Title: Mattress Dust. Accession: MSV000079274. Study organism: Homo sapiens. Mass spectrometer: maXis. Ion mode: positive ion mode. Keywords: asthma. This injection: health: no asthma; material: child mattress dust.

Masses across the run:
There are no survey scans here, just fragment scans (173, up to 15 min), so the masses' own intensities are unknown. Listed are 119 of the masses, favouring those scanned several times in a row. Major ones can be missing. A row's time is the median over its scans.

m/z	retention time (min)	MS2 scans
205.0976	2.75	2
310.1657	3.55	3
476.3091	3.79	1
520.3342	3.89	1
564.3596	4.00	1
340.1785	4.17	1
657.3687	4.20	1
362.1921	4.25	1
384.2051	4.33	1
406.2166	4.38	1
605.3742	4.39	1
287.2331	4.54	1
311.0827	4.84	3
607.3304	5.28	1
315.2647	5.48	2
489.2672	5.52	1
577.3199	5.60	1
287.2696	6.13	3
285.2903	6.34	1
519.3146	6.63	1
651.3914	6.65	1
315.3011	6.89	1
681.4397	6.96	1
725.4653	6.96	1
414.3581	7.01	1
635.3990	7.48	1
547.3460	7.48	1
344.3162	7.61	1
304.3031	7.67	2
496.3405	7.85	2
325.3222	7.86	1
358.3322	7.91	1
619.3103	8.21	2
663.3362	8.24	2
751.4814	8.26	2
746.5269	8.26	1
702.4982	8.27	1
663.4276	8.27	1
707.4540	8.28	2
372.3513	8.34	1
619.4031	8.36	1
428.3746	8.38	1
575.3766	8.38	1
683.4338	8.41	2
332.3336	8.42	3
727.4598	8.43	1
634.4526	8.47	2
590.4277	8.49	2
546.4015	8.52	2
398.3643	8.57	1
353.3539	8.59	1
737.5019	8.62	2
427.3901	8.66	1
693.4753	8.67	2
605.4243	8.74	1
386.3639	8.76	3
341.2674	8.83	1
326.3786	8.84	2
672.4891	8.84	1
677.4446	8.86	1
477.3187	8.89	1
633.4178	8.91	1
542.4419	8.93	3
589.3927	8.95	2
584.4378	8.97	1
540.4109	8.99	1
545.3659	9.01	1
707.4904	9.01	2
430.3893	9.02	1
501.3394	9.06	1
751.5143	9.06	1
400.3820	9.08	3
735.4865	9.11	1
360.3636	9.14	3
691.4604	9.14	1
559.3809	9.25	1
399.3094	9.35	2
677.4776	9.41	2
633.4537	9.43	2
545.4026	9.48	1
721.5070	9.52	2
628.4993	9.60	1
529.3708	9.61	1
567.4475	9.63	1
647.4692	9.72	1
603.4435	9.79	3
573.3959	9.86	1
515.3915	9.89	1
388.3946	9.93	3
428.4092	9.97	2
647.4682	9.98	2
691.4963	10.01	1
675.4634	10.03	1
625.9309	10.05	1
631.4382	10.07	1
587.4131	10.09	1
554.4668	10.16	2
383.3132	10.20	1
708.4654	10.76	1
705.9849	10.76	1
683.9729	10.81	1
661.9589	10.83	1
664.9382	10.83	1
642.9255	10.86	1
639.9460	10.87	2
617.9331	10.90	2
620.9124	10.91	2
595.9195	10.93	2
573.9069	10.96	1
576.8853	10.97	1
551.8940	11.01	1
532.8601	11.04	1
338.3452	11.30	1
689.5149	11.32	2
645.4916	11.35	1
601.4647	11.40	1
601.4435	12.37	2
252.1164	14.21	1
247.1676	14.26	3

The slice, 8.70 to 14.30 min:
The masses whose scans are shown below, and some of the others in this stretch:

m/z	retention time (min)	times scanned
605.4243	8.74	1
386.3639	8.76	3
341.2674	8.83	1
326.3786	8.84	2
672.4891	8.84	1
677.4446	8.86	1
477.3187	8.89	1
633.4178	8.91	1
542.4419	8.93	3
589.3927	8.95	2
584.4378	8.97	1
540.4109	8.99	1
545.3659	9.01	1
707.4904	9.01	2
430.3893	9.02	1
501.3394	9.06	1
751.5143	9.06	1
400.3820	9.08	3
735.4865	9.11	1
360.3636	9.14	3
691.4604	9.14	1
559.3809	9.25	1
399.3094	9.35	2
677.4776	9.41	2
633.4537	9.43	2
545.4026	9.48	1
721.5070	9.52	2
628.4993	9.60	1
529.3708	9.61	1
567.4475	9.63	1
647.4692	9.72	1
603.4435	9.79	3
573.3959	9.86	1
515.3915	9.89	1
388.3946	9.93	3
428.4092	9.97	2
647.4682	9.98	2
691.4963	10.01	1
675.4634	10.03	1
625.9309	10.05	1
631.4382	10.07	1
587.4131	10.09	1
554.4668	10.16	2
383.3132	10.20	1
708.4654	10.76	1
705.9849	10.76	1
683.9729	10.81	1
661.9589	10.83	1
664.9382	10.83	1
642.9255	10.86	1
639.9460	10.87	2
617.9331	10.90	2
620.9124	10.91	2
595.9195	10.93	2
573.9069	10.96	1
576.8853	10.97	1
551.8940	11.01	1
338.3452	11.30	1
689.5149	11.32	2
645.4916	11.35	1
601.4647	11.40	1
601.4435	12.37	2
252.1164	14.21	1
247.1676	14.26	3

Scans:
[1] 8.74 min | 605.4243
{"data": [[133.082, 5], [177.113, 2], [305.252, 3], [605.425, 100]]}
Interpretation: Composition C30H62NaO10+; not identified further. This ion alone may not settle the call.

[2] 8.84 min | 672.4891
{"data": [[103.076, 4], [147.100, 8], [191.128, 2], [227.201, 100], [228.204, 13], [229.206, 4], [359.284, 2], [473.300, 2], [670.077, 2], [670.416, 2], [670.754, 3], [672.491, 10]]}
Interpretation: Likely CCCCCCCCCCCC(=O)OCCOCCOCCOCCOCCOCCOCCOCCOCCOCCOC or a close isomer (C33H66O12, [M+NH4]+). Confidence 0.76.
Annotated peaks: m/z 103.076 C5H11O2+; m/z 147.100 C7H15O3+; m/z 227.201 C14H27O2+; m/z 672.491 C33H70NO12+ precursor

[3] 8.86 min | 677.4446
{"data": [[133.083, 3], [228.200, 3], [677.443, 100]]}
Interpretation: Elutes with scan 2, and together they fit one molecule, C33H66O12, as [M+NH4]+ there and [M+Na]+ here. That would make the ion C33H66NaO12+.

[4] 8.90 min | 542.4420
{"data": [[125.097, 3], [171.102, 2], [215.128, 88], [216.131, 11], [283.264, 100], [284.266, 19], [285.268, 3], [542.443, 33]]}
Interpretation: Ion formula probably C31H60NO6+. Confidence 0.67.
Annotated peaks: m/z 215.128 C11H19O4+; m/z 283.264 C18H35O2+; m/z 542.443 C31H60NO6+ precursor
Possible structures for C31H60NO6 [M]+ (probability): CCCCCCCCCCCCCCCC(=O)OCC[N+](C)(C)CCOC(=O)CCCCCCCC(=O)O (in silico) (0.15); something else (0.85)

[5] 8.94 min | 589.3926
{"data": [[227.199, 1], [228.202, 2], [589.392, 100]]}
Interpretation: Composition C29H58NaO10+; not identified further. This ion alone may not settle the call.

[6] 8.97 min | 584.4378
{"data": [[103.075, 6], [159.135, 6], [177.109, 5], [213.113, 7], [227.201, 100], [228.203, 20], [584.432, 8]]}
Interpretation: Likely CCCCCCCCCCCC(=O)OCCOCCOCCOCCOCCOCCOCCOCCOC or a close isomer (C29H58O10, [M+NH4]+). Confidence 0.71.
Annotated peaks: m/z 103.075 C5H11O2+; m/z 213.113 C11H17O4+; m/z 227.201 C14H27O2+; m/z 584.432 C29H62NO10+ precursor

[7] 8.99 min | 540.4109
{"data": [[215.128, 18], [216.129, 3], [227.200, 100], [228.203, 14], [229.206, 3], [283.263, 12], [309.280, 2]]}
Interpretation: Tentatively CCCCCCCCCCCC(=O)OCCOCCOCCOCCOCCOCCOCCOC or a related isomer (C27H54O9, [M+NH4]+). Confidence 0.67.
Annotated peaks: m/z 215.128 C11H19O4+; m/z 227.200 C14H27O2+; m/z 283.263 C18H35O2+

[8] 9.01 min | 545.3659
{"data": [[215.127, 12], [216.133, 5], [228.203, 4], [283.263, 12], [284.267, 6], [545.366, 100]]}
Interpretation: Elutes with scan 7, and the two masses fit one molecule, C27H54O9, as [M+NH4]+ there and [M+Na]+ here. Tentatively CCCCCCCCCCCC(=O)OCCOCCOCCOCCOCCOCCOCCOC or a related isomer (C27H54O9, [M+Na]+). This ion alone may not settle the call. Confidence 0.66.
Annotated peaks: m/z 283.263 C18H35O2+; m/z 545.366 C27H54NaO9+ precursor

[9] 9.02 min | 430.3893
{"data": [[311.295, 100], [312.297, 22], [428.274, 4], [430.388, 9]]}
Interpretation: Tentatively bis(2-hydroxyethyl)-methyl-(2-octadecanoyloxyethyl)azanium, CCCCCCCCCCCCCCCCCC(=O)OCC[N+](C)(CCO)CCO or a related isomer (C25H52NO4, [M]+). Confidence 0.62.
Annotated peaks: m/z 311.295 C20H39O2+; m/z 430.388 C25H52NO4+ precursor

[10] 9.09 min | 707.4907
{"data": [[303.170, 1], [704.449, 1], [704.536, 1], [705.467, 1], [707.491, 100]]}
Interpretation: Ion formula probably C35H72NaO12+. This ion alone may not settle the call.

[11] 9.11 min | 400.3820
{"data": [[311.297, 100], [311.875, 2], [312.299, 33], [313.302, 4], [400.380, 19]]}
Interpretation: Tentatively 2-hydroxyethyl-dimethyl-(2-octadecanoyloxyethyl)azanium, CCCCCCCCCCCCCCCCCC(=O)OCC[N+](C)(C)CCO or a related isomer (C24H50NO3, [M]+). Confidence 0.59.
Annotated peaks: m/z 311.297 C20H39O2+ (C4H11NO lost); m/z 400.380 C24H50NO3+ precursor

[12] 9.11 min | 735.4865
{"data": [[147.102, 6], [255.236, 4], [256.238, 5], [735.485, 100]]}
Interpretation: Tentatively CCCCCCCCCCCCCC(=O)OCCOCCOCCOCCOCCOCCOCCOCCOCCOCCOCCO or a related isomer (C36H72O13, [M+Na]+). This ion alone may not settle the call. Confidence 0.68.
Annotated peaks: m/z 147.102 C7H15O3+; m/z 735.485 C36H72NaO13+ precursor

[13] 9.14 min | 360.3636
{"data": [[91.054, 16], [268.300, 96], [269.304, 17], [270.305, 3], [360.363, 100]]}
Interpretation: Likely Cetalkonium, CCCCCCCCCCCCCCCC[N+](C)(C)Cc1ccccc1 or a close isomer (C25H46N, [M]+). Confidence 0.83.
Annotated peaks: m/z 91.054 C7H7+; m/z 268.300 C18H38N+ (C7H8 lost); m/z 360.363 C25H46N+ precursor

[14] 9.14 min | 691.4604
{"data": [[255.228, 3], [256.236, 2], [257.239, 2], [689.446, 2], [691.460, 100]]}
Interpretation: Composition C34H68NaO12+; not identified further. This ion alone may not settle the call.

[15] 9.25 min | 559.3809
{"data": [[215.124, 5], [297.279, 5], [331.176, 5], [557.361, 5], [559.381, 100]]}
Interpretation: Ion formula probably C28H56NaO9+. A better scan would help confirm this. Confidence 0.74.
Annotated peaks: m/z 215.124 C9H20NaO4+; m/z 297.279 C19H37O2+; m/z 331.176 C14H28NaO7+; m/z 559.381 C28H56NaO9+ precursor

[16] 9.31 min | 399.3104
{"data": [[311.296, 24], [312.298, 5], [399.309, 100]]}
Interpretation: Tentatively 2-[2-[2-(2-tridecan-7-yloxyethoxy)ethoxy]ethoxy]ethanol, CCCCCCC(CCCCCC)OCCOCCOCCOCCO or a related isomer (C21H44O5, [M+Na]+). This ion alone may not settle the call. Confidence 0.51.
Annotated peaks: m/z 311.296 C20H39O2+; m/z 399.309 C21H44NaO5+ precursor

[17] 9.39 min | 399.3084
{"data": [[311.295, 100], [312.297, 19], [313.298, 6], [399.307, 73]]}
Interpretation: Tentatively 2-[2-[2-(2-tridecan-7-yloxyethoxy)ethoxy]ethoxy]ethanol, CCCCCCC(CCCCCC)OCCOCCOCCOCCO or a related isomer (C21H44O5, [M+Na]+). Confidence 0.52. Class: Organooxygen compounds. This ion alone may not settle the call.
Annotated peaks: m/z 311.295 C20H39O2+; m/z 399.307 C21H44NaO5+ precursor

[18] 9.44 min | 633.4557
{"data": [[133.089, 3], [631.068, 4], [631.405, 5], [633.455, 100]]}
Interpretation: Composition C32H66NaO10+; not identified further. This ion alone may not settle the call.

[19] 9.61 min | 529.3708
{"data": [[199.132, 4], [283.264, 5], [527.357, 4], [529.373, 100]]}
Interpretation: Tentatively [3-hexanoyloxy-2,2-bis(hexanoyloxymethyl)propyl] hexanoate, CCCCCC(=O)OCC(COC(=O)CCCCC)(COC(=O)CCCCC)COC(=O)CCCCC (C29H52O8, [M+H]+). Confidence 0.52.
Annotated peaks: m/z 199.132 C11H19O3+; m/z 283.264 C18H35O2+; m/z 529.373 C29H53O8+ precursor
Possible structures for C29H52O8 [M+H]+ (probability): [3-hexanoyloxy-2,2-bis(hexanoyloxymethyl)propyl] hexanoate, CCCCCC(=O)OCC(COC(=O)CCCCC)(COC(=O)CCCCC)COC(=O)CCCCC (0.52); something else (0.48)

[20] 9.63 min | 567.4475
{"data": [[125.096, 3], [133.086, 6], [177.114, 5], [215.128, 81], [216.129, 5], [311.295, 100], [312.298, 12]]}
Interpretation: C30H63O9+; most likely C30H62O9 as [M+H]+. No structure assigned. A better scan would help confirm this. Confidence 0.75.
Annotated peaks: m/z 133.086 C6H13O3+; m/z 177.114 C8H17O4+; m/z 215.128 C11H19O4+; m/z 311.295 C20H39O2+
Possible structures for C30H62O9 [M+H]+ (probability): CCCCCCCCCCCCCCOCCOCCOCCOCCOCCOCCOCCOCCO (0.35); something else (0.65)

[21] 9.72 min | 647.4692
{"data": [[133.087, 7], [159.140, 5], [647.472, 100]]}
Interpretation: Ion formula probably C33H68NaO10+. This ion alone may not settle the call. Confidence 0.73.
Annotated peaks: m/z 133.087 C6H13O3+; m/z 647.472 C33H68NaO10+ precursor

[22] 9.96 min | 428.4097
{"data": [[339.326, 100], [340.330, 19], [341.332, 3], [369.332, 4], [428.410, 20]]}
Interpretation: C26H54NO3+; most likely C26H54NO3 as [M]+. No structure assigned. Confidence 0.80.
Annotated peaks: m/z 339.326 C22H43O2+ (C4H11NO lost); m/z 369.332 C23H45O3+ (C3H9N lost); m/z 428.410 C26H54NO3+ precursor
Possible structures for C26H54NO3 [M]+ (probability): CCCCCCCCCCCCCCCCCCCC(=O)OCC[N+](C)(C)CCO (in silico) (0.17); something else (0.83)

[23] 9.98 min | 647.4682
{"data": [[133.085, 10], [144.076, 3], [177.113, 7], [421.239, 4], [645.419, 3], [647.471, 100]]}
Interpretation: Ion formula probably C33H68NaO10+. A better scan would help confirm this. Confidence 0.73.
Annotated peaks: m/z 133.085 C6H13O3+; m/z 177.113 C8H17O4+; m/z 421.239 C18H38NaO9+; m/z 647.471 C33H68NaO10+ precursor
Possible structures for C33H68O10 [M+Na]+ (probability): CCCCCCCCCCCCCCCOCCOCCOCCOCCOCCOCCOCCOCCOCCO (0.15); CCCCCCCCCCCCOCC(C)OCC(C)OCC(C)OCCOCCOCCOCCOCCOCCO (0.06); CCCCCCCCCCCCCOCCOCCOCCOCCOCCOCCOCCOCCOCCOCC (0.05); something else (0.74)

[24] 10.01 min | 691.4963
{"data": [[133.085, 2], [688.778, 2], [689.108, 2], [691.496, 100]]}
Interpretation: Ion formula probably C35H72NaO11+. This ion alone may not settle the call.

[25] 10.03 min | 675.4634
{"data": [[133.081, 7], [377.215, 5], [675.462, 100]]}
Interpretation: Composition C34H68NaO11+; not identified further. This ion alone may not settle the call.

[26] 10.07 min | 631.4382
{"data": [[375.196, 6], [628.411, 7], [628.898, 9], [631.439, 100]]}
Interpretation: Composition C32H64NaO10+; not identified further. This ion alone may not settle the call.

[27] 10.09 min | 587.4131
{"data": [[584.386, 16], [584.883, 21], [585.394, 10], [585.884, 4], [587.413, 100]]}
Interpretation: Composition C30H60NaO9+; not identified further. This ion alone may not settle the call.

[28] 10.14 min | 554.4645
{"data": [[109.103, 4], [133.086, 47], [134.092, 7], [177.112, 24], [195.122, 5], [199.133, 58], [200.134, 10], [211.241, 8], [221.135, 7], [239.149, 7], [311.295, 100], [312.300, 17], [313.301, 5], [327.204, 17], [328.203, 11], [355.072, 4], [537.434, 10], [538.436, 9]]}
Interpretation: C29H64NO8+; most likely C29H60O8 as [M+NH4]+. No structure assigned. Confidence 0.91. Class: Organooxygen compounds. A better scan would help confirm this.
Annotated peaks: m/z 195.122 C8H19O5+; m/z 199.133 C11H19O3+; m/z 211.241 C15H31+; m/z 239.149 C10H23O6+; m/z 327.204 C14H31O8+; m/z 537.434 C29H61O8+ (NH3 lost); m/z 538.436 C28H60NO8+ (CH4 lost)
Possible structures for C29H60O8 [M+NH4]+ (probability): CCCCCCCCCCCCCCCOCCOCCOCCOCCOCCOCCOCCO (0.49); something else (0.51)

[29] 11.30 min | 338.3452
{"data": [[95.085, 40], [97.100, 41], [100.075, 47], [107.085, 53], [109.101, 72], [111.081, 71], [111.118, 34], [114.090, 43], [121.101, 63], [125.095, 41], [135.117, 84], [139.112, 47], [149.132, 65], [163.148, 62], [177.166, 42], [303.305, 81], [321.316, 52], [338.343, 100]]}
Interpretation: A weak lead: FA 22:1 amide, C22H43NO, [M+H]+. Confidence 0.57.
Annotated peaks: m/z 95.085 C7H11+; m/z 97.100 C7H13+; m/z 100.075 C5H10NO+; m/z 107.085 C8H11+; m/z 109.101 C8H13+; m/z 111.081 C7H11O+; m/z 111.118 C8H15+; m/z 114.090 C6H12NO+; m/z 121.101 C9H13+; m/z 125.095 C8H13O+; m/z 135.117 C10H15+; m/z 139.112 C9H15O+; m/z 149.132 C11H17+; m/z 163.148 C12H19+; m/z 177.166 C13H21+; m/z 303.305 C22H39+ (H2O + NH3 lost); m/z 321.316 C22H41O+ (NH3 lost); m/z 338.343 C22H44NO+ precursor

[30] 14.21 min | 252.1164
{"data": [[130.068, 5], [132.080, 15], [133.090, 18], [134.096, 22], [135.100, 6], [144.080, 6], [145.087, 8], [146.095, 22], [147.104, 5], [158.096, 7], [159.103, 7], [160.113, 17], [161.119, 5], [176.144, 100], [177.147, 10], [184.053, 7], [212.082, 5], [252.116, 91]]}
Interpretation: Tentative formulas, best first: C12H18N3OS+, score 0.43.

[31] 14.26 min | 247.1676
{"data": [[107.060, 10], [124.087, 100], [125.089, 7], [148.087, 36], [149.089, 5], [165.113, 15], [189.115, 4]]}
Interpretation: Ion formula probably C12H19N6+. Confidence 0.74.
Annotated peaks: m/z 107.060 C6H7N2+; m/z 124.087 C6H10N3+; m/z 148.087 C8H10N3+ (C4H9N3 lost); m/z 165.113 C8H13N4+ (C4H6N2 lost); m/z 189.115 C10H13N4+ (C2H6N2 lost)

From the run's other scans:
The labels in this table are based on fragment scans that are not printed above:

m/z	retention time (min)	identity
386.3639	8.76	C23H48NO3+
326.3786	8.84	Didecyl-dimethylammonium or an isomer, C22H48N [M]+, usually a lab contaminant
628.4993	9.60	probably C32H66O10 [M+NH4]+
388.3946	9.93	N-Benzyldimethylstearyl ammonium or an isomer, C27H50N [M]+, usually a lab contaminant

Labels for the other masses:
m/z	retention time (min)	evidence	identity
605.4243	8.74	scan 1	probably C30H62NaO10+
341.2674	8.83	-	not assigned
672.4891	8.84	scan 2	likely CCCCCCCCCCCC(=O)OCCOCCOCCOCCOCCOCCOCCOCCOCCOCCOC or an isomer, C33H66O12 [M+NH4]+, usually a lab contaminant
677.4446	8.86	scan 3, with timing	probably [M+Na]+ of the molecule that gives 672.4891 (C33H66O12), usually a lab contaminant
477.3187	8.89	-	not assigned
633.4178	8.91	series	probably an ethoxylated polymer, one of a series with steps of C2H4O
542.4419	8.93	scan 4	tentatively C31H60NO6+
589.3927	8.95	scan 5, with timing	probably [M+Na]+ of the molecule that gives 584.4378 (likely CCCCCCCCCCCC(=O)OCCOCCOCCOCCOCCOCCOCCOCCOC or an isomer), usually a lab contaminant
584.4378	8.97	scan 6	likely CCCCCCCCCCCC(=O)OCCOCCOCCOCCOCCOCCOCCOCCOC or an isomer, C29H58O10 [M+NH4]+, usually a lab contaminant
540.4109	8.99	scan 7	tentatively CCCCCCCCCCCC(=O)OCCOCCOCCOCCOCCOCCOCCOC or an isomer, C27H54O9 [M+NH4]+, usually a lab contaminant
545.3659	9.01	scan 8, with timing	probably [M+Na]+ of the molecule that gives 540.4109 (tentatively CCCCCCCCCCCC(=O)OCCOCCOCCOCCOCCOCCOCCOC or an isomer), usually a lab contaminant
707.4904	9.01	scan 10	tentatively C35H72NaO12+
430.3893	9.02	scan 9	tentatively bis(2-hydroxyethyl)-methyl-(2-octadecanoyloxyethyl)azanium or an isomer, C25H52NO4 [M]+, usually a lab contaminant
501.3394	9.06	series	probably an ethoxylated polymer, one of a series with steps of C2H4O
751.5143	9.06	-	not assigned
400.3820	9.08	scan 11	tentatively 2-hydroxyethyl-dimethyl-(2-octadecanoyloxyethyl)azanium or an isomer, C24H50NO3 [M]+, usually a lab contaminant
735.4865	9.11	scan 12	tentatively CCCCCCCCCCCCCC(=O)OCCOCCOCCOCCOCCOCCOCCOCCOCCOCCOCCO or an isomer, C36H72O13 [M+Na]+, usually a lab contaminant
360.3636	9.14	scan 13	likely Cetalkonium or an isomer, C25H46N [M]+, usually a lab contaminant
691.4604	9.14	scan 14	probably C34H68NaO12+
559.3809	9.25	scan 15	tentatively C28H56NaO9+
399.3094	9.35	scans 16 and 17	tentatively 2-[2-[2-(2-tridecan-7-yloxyethoxy)ethoxy]ethoxy]ethanol or an isomer, C21H44O5 [M+Na]+, usually a lab contaminant
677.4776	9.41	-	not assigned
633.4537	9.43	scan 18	probably C32H66NaO10+
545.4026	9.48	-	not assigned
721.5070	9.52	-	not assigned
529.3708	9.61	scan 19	tentatively [3-hexanoyloxy-2,2-bis(hexanoyloxymethyl)propyl] hexanoate, C29H52O8 [M+H]+
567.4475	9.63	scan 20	probably C30H62O9 [M+H]+
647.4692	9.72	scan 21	tentatively C33H68NaO10+
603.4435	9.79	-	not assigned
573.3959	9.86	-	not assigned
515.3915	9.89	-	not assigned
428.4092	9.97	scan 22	probably C26H54NO3 [M]+
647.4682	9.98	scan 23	tentatively C33H68NaO10+
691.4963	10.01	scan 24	tentatively C35H72NaO11+
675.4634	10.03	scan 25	probably C34H68NaO11+
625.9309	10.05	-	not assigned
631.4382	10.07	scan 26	probably C32H64NaO10+
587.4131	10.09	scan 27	probably C30H60NaO9+
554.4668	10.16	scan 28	probably C29H60O8 [M+NH4]+
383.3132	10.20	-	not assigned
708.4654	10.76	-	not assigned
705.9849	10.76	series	probably an ethoxylated polymer, one of a series with steps of C2H4O
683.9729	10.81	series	probably an ethoxylated polymer, one of a series with steps of C2H4O
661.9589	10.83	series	probably an ethoxylated polymer, one of a series with steps of C2H4O
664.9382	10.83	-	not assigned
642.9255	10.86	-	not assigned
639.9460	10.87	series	probably an ethoxylated polymer, one of a series with steps of C2H4O
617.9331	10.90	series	probably an ethoxylated polymer, one of a series with steps of C2H4O
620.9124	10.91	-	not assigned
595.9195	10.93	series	probably an ethoxylated polymer, one of a series with steps of C2H4O
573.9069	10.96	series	probably an ethoxylated polymer, one of a series with steps of C2H4O
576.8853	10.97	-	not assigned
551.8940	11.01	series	probably an ethoxylated polymer, one of a series with steps of C2H4O
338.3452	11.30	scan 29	tentatively FA 22:1 amide, C22H43NO [M+H]+, usually a lab contaminant
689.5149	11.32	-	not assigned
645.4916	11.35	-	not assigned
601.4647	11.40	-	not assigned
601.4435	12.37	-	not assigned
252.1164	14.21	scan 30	not assigned
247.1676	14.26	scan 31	tentatively C12H19N6+

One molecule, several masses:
- At 8.84 min, 2 masses probably come from one molecule, likely CCCCCCCCCCCC(=O)OCCOCCOCCOCCOCCOCCOCCOCCOCCOCCOC or an isomer (C33H66O12), usually a lab contaminant: 672.4891 [M+NH4]+ and 677.4446 [M+Na]+.
- At 8.97 min, 2 masses probably come from one molecule, likely CCCCCCCCCCCC(=O)OCCOCCOCCOCCOCCOCCOCCOCCOC or an isomer (C29H58O10), usually a lab contaminant: 584.4378 [M+NH4]+ and 589.3927 [M+Na]+.
- At 8.99 min, 2 masses probably come from one molecule, tentatively CCCCCCCCCCCC(=O)OCCOCCOCCOCCOCCOCCOCCOC or an isomer (C27H54O9), usually a lab contaminant: 540.4109 [M+NH4]+ and 545.3659 [M+Na]+.